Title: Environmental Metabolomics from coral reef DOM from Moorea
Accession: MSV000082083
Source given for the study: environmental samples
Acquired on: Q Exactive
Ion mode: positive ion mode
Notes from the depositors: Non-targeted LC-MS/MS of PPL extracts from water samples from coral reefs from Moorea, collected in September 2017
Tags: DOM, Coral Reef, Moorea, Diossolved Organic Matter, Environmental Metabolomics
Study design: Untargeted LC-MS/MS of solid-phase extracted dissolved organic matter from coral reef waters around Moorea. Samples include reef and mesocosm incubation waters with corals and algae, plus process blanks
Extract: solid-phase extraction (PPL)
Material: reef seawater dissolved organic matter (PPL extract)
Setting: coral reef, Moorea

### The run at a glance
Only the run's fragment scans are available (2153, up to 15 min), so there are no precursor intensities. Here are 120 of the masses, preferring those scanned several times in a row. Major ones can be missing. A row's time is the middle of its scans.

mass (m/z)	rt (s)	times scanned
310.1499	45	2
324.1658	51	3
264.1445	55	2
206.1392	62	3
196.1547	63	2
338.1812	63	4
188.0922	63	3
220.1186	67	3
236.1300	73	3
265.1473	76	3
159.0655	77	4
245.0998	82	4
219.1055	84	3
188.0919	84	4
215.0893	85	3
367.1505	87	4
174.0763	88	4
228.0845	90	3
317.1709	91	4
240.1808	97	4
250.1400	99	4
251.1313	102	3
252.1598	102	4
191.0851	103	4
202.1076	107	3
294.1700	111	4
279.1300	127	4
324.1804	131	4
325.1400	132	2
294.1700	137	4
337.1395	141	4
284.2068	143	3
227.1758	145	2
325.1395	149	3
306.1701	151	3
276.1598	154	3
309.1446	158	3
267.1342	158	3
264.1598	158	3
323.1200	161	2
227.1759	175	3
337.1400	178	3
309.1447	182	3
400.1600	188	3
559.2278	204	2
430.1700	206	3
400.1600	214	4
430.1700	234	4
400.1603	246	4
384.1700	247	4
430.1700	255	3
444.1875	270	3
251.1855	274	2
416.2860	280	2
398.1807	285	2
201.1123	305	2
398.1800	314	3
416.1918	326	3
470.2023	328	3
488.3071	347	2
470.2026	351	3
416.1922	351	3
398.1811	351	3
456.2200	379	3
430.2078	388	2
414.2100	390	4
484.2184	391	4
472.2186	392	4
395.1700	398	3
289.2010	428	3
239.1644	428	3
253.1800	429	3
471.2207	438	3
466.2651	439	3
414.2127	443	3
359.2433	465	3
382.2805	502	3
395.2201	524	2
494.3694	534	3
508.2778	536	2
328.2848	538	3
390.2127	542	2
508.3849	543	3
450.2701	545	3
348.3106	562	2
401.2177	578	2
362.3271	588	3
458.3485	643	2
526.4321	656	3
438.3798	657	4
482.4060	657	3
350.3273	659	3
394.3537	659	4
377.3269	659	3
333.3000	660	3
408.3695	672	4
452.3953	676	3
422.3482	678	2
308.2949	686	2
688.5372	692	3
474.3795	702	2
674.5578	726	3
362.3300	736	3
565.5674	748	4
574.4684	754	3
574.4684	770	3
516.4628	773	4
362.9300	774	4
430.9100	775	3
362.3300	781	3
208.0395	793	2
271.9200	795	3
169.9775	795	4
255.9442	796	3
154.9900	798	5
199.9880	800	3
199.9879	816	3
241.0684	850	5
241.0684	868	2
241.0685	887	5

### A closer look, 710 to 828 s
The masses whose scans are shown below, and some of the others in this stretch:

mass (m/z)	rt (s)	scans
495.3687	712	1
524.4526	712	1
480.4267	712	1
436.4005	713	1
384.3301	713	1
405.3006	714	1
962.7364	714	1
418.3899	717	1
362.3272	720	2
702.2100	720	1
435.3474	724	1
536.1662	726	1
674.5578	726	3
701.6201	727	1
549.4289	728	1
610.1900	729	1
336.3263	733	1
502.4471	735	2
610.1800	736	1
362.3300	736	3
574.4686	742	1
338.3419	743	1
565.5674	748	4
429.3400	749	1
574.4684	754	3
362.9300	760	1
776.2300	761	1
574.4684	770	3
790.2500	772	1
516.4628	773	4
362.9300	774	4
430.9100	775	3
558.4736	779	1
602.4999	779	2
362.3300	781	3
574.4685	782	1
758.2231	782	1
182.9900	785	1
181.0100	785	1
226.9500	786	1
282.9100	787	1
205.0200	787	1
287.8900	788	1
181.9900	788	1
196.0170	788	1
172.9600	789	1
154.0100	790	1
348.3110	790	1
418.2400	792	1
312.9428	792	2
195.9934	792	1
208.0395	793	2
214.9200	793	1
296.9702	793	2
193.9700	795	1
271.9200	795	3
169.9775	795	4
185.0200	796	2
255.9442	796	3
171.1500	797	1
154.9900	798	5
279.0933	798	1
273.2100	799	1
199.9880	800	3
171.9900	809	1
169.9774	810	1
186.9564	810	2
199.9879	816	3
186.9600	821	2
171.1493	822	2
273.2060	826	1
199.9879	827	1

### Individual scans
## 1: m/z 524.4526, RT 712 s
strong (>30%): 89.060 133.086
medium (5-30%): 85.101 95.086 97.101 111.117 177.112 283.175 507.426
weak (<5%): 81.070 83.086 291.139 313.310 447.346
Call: Tentatively CCCCCCCCCCCCCCCCOCCOCCOCCOCCOCCOCCO or a related isomer (C28H58O7, [M+NH4]+). Confidence 0.56. Likely class: Organooxygen compounds.
Peak assignments:
- 507.426 C28H59O7+
- 283.175 C12H27O7+
- 111.117 C8H15+
- 97.101 C7H13+
- 95.086 C7H11+
- 85.101 C6H13+
- 81.070 C6H9+

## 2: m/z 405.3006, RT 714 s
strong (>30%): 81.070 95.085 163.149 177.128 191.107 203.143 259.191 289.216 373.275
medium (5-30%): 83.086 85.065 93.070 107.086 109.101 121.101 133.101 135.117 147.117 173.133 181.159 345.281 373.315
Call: Ion formula C25H41O4+; adduct and structure open. Confidence 0.97.
Peak assignments:
- 373.275 C24H37O3+
- 289.216 C19H29O2+
- 259.191 C14H27O4+
- 203.143 C14H19O+
- 191.107 C12H15O2+
- 181.159 C12H21O+
- 177.128 C12H17O+
- 173.133 C13H17+
- 163.149 C12H19+
- 147.117 C11H15+
- 135.117 C10H15+
- 133.101 C10H13+
- 121.101 C9H13+
- 109.101 C8H13+
- 107.086 C8H11+
- 95.085 C7H11+
- 93.070 C7H9+
- 85.065 C5H9O+
- 83.086 C6H11+
- 81.070 C6H9+

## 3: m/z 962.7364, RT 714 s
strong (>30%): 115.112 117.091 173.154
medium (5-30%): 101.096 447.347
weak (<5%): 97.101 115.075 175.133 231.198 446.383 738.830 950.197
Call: Ion formula probably C49H104NO16+. Confidence 0.50.
Peak assignments:
- 447.347 C28H47O4+
- 175.133 C9H19O3+
- 173.154 C10H21O2+
- 117.091 C6H13O2+
- 115.112 C7H15O+
- 115.075 C6H11O2+
- 101.096 C6H13O+
Ranked candidates for C49H100O16 [M+NH4]+:
- CCCCOCC(C)OCC(C)OCC(C)OCC(C)OCC(C)OCC(C)OCC(C)OCC(C)OCC(C)OCC(C)OCC(C)OCC(C)OCC(C)OCC(C)OCC(C)O (in silico) (0.13)
- something else (0.87)

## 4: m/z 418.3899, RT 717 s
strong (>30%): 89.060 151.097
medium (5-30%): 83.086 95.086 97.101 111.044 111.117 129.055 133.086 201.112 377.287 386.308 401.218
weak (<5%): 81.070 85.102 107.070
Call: Likely formula C24H48O4 ([M+NH4]+, ion C24H52NO4+). Confidence 0.95.
Peak assignments:
- 151.097 C6H15O4+
- 129.055 C6H9O3+
- 111.117 C8H15+
- 111.044 C6H7O2+
- 97.101 C7H13+
- 95.086 C7H11+
- 83.086 C6H11+
Ranked candidates for C24H48O4 [M+NH4]+:
- 2-[2-[2-[(Z)-octadec-9-enoxy]ethoxy]ethoxy]ethanol, CCCCCCCCC=CCCCCCCCCOCCOCCOCCO (0.44)
- something else (0.56)

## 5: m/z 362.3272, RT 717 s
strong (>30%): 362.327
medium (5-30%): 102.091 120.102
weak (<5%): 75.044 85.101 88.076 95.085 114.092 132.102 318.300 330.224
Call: Ion formula C20H44NO4+; adduct and structure open. Confidence 1.00.
Peak assignments:
- 362.327 precursor
- 318.300 C18H40NO3+
- 132.102 C6H14NO2+
- 120.102 C5H14NO2+
- 102.091 C5H12NO+
- 88.076 C4H10NO+
- 85.101 C6H13+
- 75.044 C3H7O2+

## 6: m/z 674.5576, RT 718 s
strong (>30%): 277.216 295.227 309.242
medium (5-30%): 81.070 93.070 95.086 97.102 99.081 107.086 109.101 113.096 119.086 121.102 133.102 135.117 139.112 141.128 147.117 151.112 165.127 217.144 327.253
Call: Likely formula C38H72O8 ([M+NH4]+, ion C38H76NO8+). Confidence 0.97.
Peak assignments:
- 327.253 C19H35O4+
- 309.242 C19H33O3+
- 295.227 C18H31O3+
- 277.216 C18H29O2+
- 217.144 C11H21O4+
- 165.127 C11H17O+
- 151.112 C10H15O+
- 147.117 C11H15+
- 141.128 C9H17O+
- 139.112 C9H15O+
- 135.117 C10H15+
- 133.102 C10H13+
- 121.102 C9H13+
- 119.086 C9H11+
- 113.096 C7H13O+
- 109.101 C8H13+
- 107.086 C8H11+
- 99.081 C6H11O+
- 97.102 C7H13+
- 95.086 C7H11+
- 93.070 C7H9+
- 81.070 C6H9+

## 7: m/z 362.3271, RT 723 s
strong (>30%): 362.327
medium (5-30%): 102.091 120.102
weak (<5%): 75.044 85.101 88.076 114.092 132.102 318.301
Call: Ion formula C20H44NO4+; adduct and structure open. Confidence 1.00. Likely class: Organonitrogen compounds.
Peak assignments:
- 362.327 precursor
- 318.301 C18H40NO3+
- 132.102 C6H14NO2+
- 120.102 C5H14NO2+
- 114.092 C6H12NO+
- 102.091 C5H12NO+
- 88.076 C4H10NO+
- 75.044 C3H7O2+

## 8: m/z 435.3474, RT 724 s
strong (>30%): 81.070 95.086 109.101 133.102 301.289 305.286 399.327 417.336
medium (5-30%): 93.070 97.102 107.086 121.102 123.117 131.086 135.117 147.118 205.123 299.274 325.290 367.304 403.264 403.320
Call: Ion formula C27H47O4+; adduct and structure open. Confidence 1.00.
Peak assignments:
- 417.336 C27H45O3+
- 403.320 C26H43O3+
- 399.327 C27H43O2+
- 325.290 C24H37+
- 301.289 C22H37+
- 299.274 C22H35+
- 205.123 C13H17O2+
- 147.118 C11H15+
- 135.117 C10H15+
- 133.102 C10H13+
- 131.086 C10H11+
- 123.117 C9H15+
- 121.102 C9H13+
- 109.101 C8H13+
- 107.086 C8H11+
- 97.102 C7H13+
- 95.086 C7H11+
- 93.070 C7H9+
- 81.070 C6H9+

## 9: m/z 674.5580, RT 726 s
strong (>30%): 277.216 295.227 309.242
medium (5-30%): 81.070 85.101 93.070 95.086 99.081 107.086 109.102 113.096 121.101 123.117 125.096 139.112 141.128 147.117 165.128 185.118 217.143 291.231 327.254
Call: Likely formula C38H72O8 ([M+NH4]+, ion C38H76NO8+). Confidence 0.97.
Peak assignments:
- 327.254 C19H35O4+
- 309.242 C19H33O3+
- 295.227 C18H31O3+
- 291.231 C19H31O2+
- 277.216 C18H29O2+
- 217.143 C11H21O4+
- 185.118 C10H17O3+
- 165.128 C11H17O+
- 147.117 C11H15+
- 141.128 C9H17O+
- 139.112 C9H15O+
- 125.096 C8H13O+
- 123.117 C9H15+
- 121.101 C9H13+
- 113.096 C7H13O+
- 109.102 C8H13+
- 107.086 C8H11+
- 99.081 C6H11O+
- 95.086 C7H11+
- 93.070 C7H9+
- 85.101 C6H13+
- 81.070 C6H9+

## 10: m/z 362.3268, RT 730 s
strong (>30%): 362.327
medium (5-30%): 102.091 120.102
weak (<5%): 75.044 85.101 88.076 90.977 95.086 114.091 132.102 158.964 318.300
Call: Ion formula C20H44NO4+; adduct and structure open. Confidence 1.00. Likely class: Organonitrogen compounds.
Peak assignments:
- 362.327 precursor
- 318.300 C18H40NO3+
- 132.102 C6H14NO2+
- 120.102 C5H14NO2+
- 102.091 C5H12NO+
- 88.076 C4H10NO+
- 85.101 C6H13+
- 75.044 C3H7O2+

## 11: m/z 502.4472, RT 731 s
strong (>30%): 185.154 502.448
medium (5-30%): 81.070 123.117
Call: The ion is best explained as C29H60NO5+.
Peak assignments:
- 502.448 precursor
- 185.154 C11H21O2+
- 123.117 C9H15+
- 81.070 C6H9+

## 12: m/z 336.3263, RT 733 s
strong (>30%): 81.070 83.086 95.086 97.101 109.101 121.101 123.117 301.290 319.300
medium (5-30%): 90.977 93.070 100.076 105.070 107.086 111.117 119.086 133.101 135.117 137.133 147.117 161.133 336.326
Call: Likely formula C22H41NO ([M+H]+, ion C22H42NO+). Confidence 0.95.
Peak assignments:
- 336.326 precursor
- 319.300 C22H39O+
- 301.290 C22H37+
- 161.133 C12H17+
- 147.117 C11H15+
- 137.133 C10H17+
- 135.117 C10H15+
- 133.101 C10H13+
- 123.117 C9H15+
- 121.101 C9H13+
- 119.086 C9H11+
- 111.117 C8H15+
- 109.101 C8H13+
- 107.086 C8H11+
- 105.070 C8H9+
- 100.076 C5H10NO+
- 97.101 C7H13+
- 95.086 C7H11+
- 93.070 C7H9+
- 83.086 C6H11+
- 81.070 C6H9+

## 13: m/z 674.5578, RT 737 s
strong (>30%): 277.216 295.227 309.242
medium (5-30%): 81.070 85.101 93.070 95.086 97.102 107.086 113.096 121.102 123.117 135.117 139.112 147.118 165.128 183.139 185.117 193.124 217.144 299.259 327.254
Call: Likely formula C38H72O8 ([M+NH4]+, ion C38H76NO8+). Confidence 0.96.
Peak assignments:
- 327.254 C19H35O4+
- 309.242 C19H33O3+
- 299.259 C18H35O3+
- 295.227 C18H31O3+
- 277.216 C18H29O2+
- 217.144 C11H21O4+
- 193.124 C12H17O2+
- 185.117 C10H17O3+
- 183.139 C11H19O2+
- 165.128 C11H17O+
- 147.118 C11H15+
- 139.112 C9H15O+
- 135.117 C10H15+
- 123.117 C9H15+
- 121.102 C9H13+
- 113.096 C7H13O+
- 107.086 C8H11+
- 97.102 C7H13+
- 95.086 C7H11+
- 93.070 C7H9+
- 85.101 C6H13+
- 81.070 C6H9+

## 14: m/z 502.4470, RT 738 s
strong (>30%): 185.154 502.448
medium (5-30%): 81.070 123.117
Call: Formula only (level 4): C29H56O5, [M+NH4]+.
Peak assignments:
- 502.448 precursor
- 185.154 C11H21O2+
- 123.117 C9H15+
- 81.070 C6H9+

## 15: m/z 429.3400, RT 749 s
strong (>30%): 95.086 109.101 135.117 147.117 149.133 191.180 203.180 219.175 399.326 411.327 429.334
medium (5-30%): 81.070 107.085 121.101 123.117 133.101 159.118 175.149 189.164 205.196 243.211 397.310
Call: By mass alone: 159.118 C12H15+, 149.133 C11H17+, 147.117 C11H15+, 135.117 C10H15+, 133.101 C10H13+, 123.117 C9H15+, 121.101 C9H13+, 109.101 C8H13+, 107.085 C8H11+, 95.086 C7H11+, 81.070 C6H9+.

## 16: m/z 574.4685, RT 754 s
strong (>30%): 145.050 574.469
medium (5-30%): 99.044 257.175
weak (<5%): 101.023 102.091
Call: Ion formula probably C30H65NNaO7+. This ion alone may not settle the call. Confidence 0.70.
Peak assignments:
- 574.469 precursor
- 257.175 C14H25O4+
- 145.050 C6H9O4+
- 99.044 C5H7O2+

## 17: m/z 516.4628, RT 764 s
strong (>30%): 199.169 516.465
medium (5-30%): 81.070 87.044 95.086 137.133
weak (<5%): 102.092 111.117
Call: Formula only (level 4): C30H58O5, [M+NH4]+.
Peak assignments:
- 516.465 precursor
- 199.169 C12H23O2+
- 137.133 C10H17+
- 111.117 C8H15+
- 95.086 C7H11+
- 87.044 C4H7O2+
- 81.070 C6H9+

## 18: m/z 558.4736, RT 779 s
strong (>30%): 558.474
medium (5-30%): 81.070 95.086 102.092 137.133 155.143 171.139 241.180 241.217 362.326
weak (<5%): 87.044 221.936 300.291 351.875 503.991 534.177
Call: Ion formula probably C32H64NO6+. Confidence 0.79.
Peak assignments:
- 558.474 precursor
- 362.326 C20H44NO4+
- 300.291 C18H38NO2+
- 241.217 C15H29O2+
- 241.180 C14H25O3+
- 171.139 C10H19O2+
- 155.143 C10H19O+
- 137.133 C10H17+
- 102.092 C5H12NO+
- 95.086 C7H11+
- 87.044 C4H7O2+
- 81.070 C6H9+

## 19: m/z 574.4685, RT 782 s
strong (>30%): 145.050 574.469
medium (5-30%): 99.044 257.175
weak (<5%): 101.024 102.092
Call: By mass alone: 145.050 C6H9O4+, 99.044 C5H7O2+.

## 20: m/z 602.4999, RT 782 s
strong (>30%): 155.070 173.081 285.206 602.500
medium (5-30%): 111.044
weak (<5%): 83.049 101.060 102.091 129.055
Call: The ion is best explained as C34H68NO7+.
Peak assignments:
- 602.500 precursor
- 285.206 C16H29O4+
- 173.081 C8H13O4+
- 155.070 C8H11O3+
- 129.055 C6H9O3+
- 111.044 C6H7O2+
- 83.049 C5H7O+

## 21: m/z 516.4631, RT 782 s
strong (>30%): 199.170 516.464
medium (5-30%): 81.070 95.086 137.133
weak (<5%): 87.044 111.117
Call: Formula only (level 4): ion C30H62NO5+; adduct uncertain.
Peak assignments:
- 516.464 precursor
- 199.170 C12H23O2+
- 137.133 C10H17+
- 95.086 C7H11+
- 81.070 C6H9+

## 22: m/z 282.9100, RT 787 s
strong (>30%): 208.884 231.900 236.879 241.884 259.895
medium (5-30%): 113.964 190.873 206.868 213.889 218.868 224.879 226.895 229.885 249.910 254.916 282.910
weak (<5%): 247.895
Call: Reads as inorganic or metal-containing ion. Confidence 0.80.

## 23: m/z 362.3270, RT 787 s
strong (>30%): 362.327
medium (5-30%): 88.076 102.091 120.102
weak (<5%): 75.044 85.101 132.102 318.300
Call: Ion formula C20H44NO4+; adduct and structure open. Confidence 1.00. Likely class: Organonitrogen compounds.
Peak assignments:
- 362.327 precursor
- 318.300 C18H40NO3+
- 132.102 C6H14NO2+
- 120.102 C5H14NO2+
- 102.091 C5H12NO+
- 88.076 C4H10NO+
- 85.101 C6H13+
- 75.044 C3H7O2+

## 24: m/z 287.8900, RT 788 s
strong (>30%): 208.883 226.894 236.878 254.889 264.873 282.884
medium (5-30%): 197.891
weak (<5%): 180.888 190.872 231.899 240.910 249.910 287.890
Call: Reads as inorganic or metal-containing ion. Confidence 0.80.

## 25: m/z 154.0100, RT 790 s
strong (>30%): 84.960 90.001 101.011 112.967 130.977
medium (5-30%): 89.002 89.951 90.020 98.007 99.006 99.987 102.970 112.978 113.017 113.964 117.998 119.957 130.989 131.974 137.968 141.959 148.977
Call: Unknown.

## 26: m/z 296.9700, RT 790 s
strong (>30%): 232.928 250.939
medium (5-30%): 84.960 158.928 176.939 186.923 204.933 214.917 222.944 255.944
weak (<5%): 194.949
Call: Reads as inorganic or metal-containing ion. Confidence 0.80.

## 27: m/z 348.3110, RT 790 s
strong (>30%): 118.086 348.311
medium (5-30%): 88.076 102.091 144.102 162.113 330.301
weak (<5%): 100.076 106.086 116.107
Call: Ion formula C19H42NO4+; adduct and structure open. Confidence 1.00. Likely class: Organooxygen compounds.
Peak assignments:
- 348.311 precursor
- 330.301 C19H40NO3+
- 162.113 C7H16NO3+
- 144.102 C7H14NO2+
- 118.086 C5H12NO2+
- 116.107 C6H14NO+
- 102.091 C5H12NO+
- 100.076 C5H10NO+
- 88.076 C4H10NO+

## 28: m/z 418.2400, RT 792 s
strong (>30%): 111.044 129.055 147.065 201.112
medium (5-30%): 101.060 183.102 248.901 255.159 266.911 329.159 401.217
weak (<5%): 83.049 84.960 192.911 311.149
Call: By mass alone: 129.055 C6H9O3+, 111.044 C6H7O2+, 101.060 C5H9O2+.

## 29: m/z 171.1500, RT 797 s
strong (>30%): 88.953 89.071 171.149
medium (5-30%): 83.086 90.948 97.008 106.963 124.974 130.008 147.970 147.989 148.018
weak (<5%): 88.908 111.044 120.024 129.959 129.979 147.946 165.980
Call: Likely formula C9H18N2O ([M+H]+, ion C9H19N2O+).

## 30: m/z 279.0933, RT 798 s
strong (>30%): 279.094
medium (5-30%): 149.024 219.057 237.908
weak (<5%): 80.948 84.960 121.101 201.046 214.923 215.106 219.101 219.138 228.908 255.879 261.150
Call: Ion formula C18H16OP+; adduct and structure open.

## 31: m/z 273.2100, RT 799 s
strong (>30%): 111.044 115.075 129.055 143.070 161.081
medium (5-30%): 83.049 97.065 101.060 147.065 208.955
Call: Unassigned.

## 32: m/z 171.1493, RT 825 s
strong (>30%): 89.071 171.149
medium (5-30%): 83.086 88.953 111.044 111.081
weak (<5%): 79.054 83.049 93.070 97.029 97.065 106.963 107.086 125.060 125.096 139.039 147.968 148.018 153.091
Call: Likely formula C9H18N2O ([M+H]+, ion C9H19N2O+). Confidence 0.96.
Peak assignments:
- 171.149 precursor
- 125.096 C8H13O+
- 111.081 C7H11O+
- 107.086 C8H11+
- 97.065 C6H9O+
- 93.070 C7H9+
- 89.071 C3H9N2O+
- 83.086 C6H11+
- 83.049 C5H7O+

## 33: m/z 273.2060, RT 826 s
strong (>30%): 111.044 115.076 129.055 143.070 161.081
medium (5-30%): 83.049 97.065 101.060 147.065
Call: Likely formula C15H28O4 ([M+H]+, ion C15H29O4+). Confidence 0.99.
Peak assignments:
- 161.081 C7H13O4+
- 147.065 C6H11O4+
- 143.070 C7H11O3+
- 129.055 C6H9O3+
- 115.076 C6H11O2+
- 111.044 C6H7O2+
- 101.060 C5H9O2+
- 97.065 C6H9O+
- 83.049 C5H7O+

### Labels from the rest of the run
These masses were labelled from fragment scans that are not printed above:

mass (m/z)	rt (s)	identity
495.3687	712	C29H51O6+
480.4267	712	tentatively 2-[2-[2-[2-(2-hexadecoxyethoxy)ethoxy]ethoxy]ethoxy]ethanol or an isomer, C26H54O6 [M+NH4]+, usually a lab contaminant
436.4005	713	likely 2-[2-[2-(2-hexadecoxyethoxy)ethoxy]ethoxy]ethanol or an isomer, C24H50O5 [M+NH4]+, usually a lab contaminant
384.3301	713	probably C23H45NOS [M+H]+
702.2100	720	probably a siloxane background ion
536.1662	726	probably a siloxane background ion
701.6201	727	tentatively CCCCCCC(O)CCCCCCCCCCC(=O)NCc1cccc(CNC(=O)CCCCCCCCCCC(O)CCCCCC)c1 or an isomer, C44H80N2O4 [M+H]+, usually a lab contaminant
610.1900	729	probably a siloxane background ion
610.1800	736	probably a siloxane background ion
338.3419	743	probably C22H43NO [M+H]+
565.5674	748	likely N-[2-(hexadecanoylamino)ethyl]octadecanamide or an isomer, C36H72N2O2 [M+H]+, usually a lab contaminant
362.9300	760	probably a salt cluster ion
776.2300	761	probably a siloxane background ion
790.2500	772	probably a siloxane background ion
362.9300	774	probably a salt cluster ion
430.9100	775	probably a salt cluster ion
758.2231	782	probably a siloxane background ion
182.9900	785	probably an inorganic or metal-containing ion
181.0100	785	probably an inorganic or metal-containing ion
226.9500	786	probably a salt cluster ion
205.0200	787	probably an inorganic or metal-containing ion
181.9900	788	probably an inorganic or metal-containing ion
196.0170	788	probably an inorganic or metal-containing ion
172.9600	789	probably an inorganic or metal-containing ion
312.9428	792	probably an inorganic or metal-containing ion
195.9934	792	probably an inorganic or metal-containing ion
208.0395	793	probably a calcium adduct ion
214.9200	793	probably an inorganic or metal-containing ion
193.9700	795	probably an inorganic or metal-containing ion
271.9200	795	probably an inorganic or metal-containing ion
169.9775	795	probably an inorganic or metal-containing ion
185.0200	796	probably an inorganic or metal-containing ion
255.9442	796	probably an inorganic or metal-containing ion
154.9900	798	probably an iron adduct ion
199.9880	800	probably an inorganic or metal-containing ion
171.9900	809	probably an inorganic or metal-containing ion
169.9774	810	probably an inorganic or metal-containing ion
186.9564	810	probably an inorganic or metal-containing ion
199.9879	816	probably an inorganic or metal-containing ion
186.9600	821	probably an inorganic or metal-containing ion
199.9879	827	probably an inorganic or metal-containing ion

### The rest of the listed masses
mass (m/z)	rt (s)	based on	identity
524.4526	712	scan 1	tentatively CCCCCCCCCCCCCCCCOCCOCCOCCOCCOCCOCCO or an isomer, C28H58O7 [M+NH4]+, usually a lab contaminant
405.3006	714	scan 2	C25H41O4+
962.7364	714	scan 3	tentatively C49H104NO16+
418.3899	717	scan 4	probably C24H48O4 [M+NH4]+
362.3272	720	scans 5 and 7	C20H44NO4+
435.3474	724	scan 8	C27H47O4+
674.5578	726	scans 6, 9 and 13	probably C38H72O8 [M+NH4]+
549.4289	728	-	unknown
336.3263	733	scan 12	probably C22H41NO [M+H]+
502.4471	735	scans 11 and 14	probably C29H56O5 [M+NH4]+
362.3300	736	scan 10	C20H44NO4+
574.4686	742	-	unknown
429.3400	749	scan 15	unknown
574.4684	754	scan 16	tentatively C30H65NNaO7+
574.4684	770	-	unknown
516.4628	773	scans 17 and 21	probably C30H58O5 [M+NH4]+
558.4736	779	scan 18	tentatively C32H64NO6+
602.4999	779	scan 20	C34H68NO7+
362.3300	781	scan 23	C20H44NO4+
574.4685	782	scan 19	unknown
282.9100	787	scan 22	probably an inorganic or metal-containing ion
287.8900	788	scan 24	probably an inorganic or metal-containing ion
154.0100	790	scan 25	unknown
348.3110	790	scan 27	C19H42NO4+
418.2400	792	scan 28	unknown
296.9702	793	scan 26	probably an inorganic or metal-containing ion
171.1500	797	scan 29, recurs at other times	probably C9H18N2O [M+H]+ (perhaps background, or a peak's tail)
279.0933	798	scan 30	probably C18H16OP+
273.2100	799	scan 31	unknown
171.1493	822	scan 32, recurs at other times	probably C9H18N2O [M+H]+ (perhaps background, or a peak's tail)
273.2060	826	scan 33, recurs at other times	probably C15H28O4 [M+H]+ (perhaps background, or a peak's tail)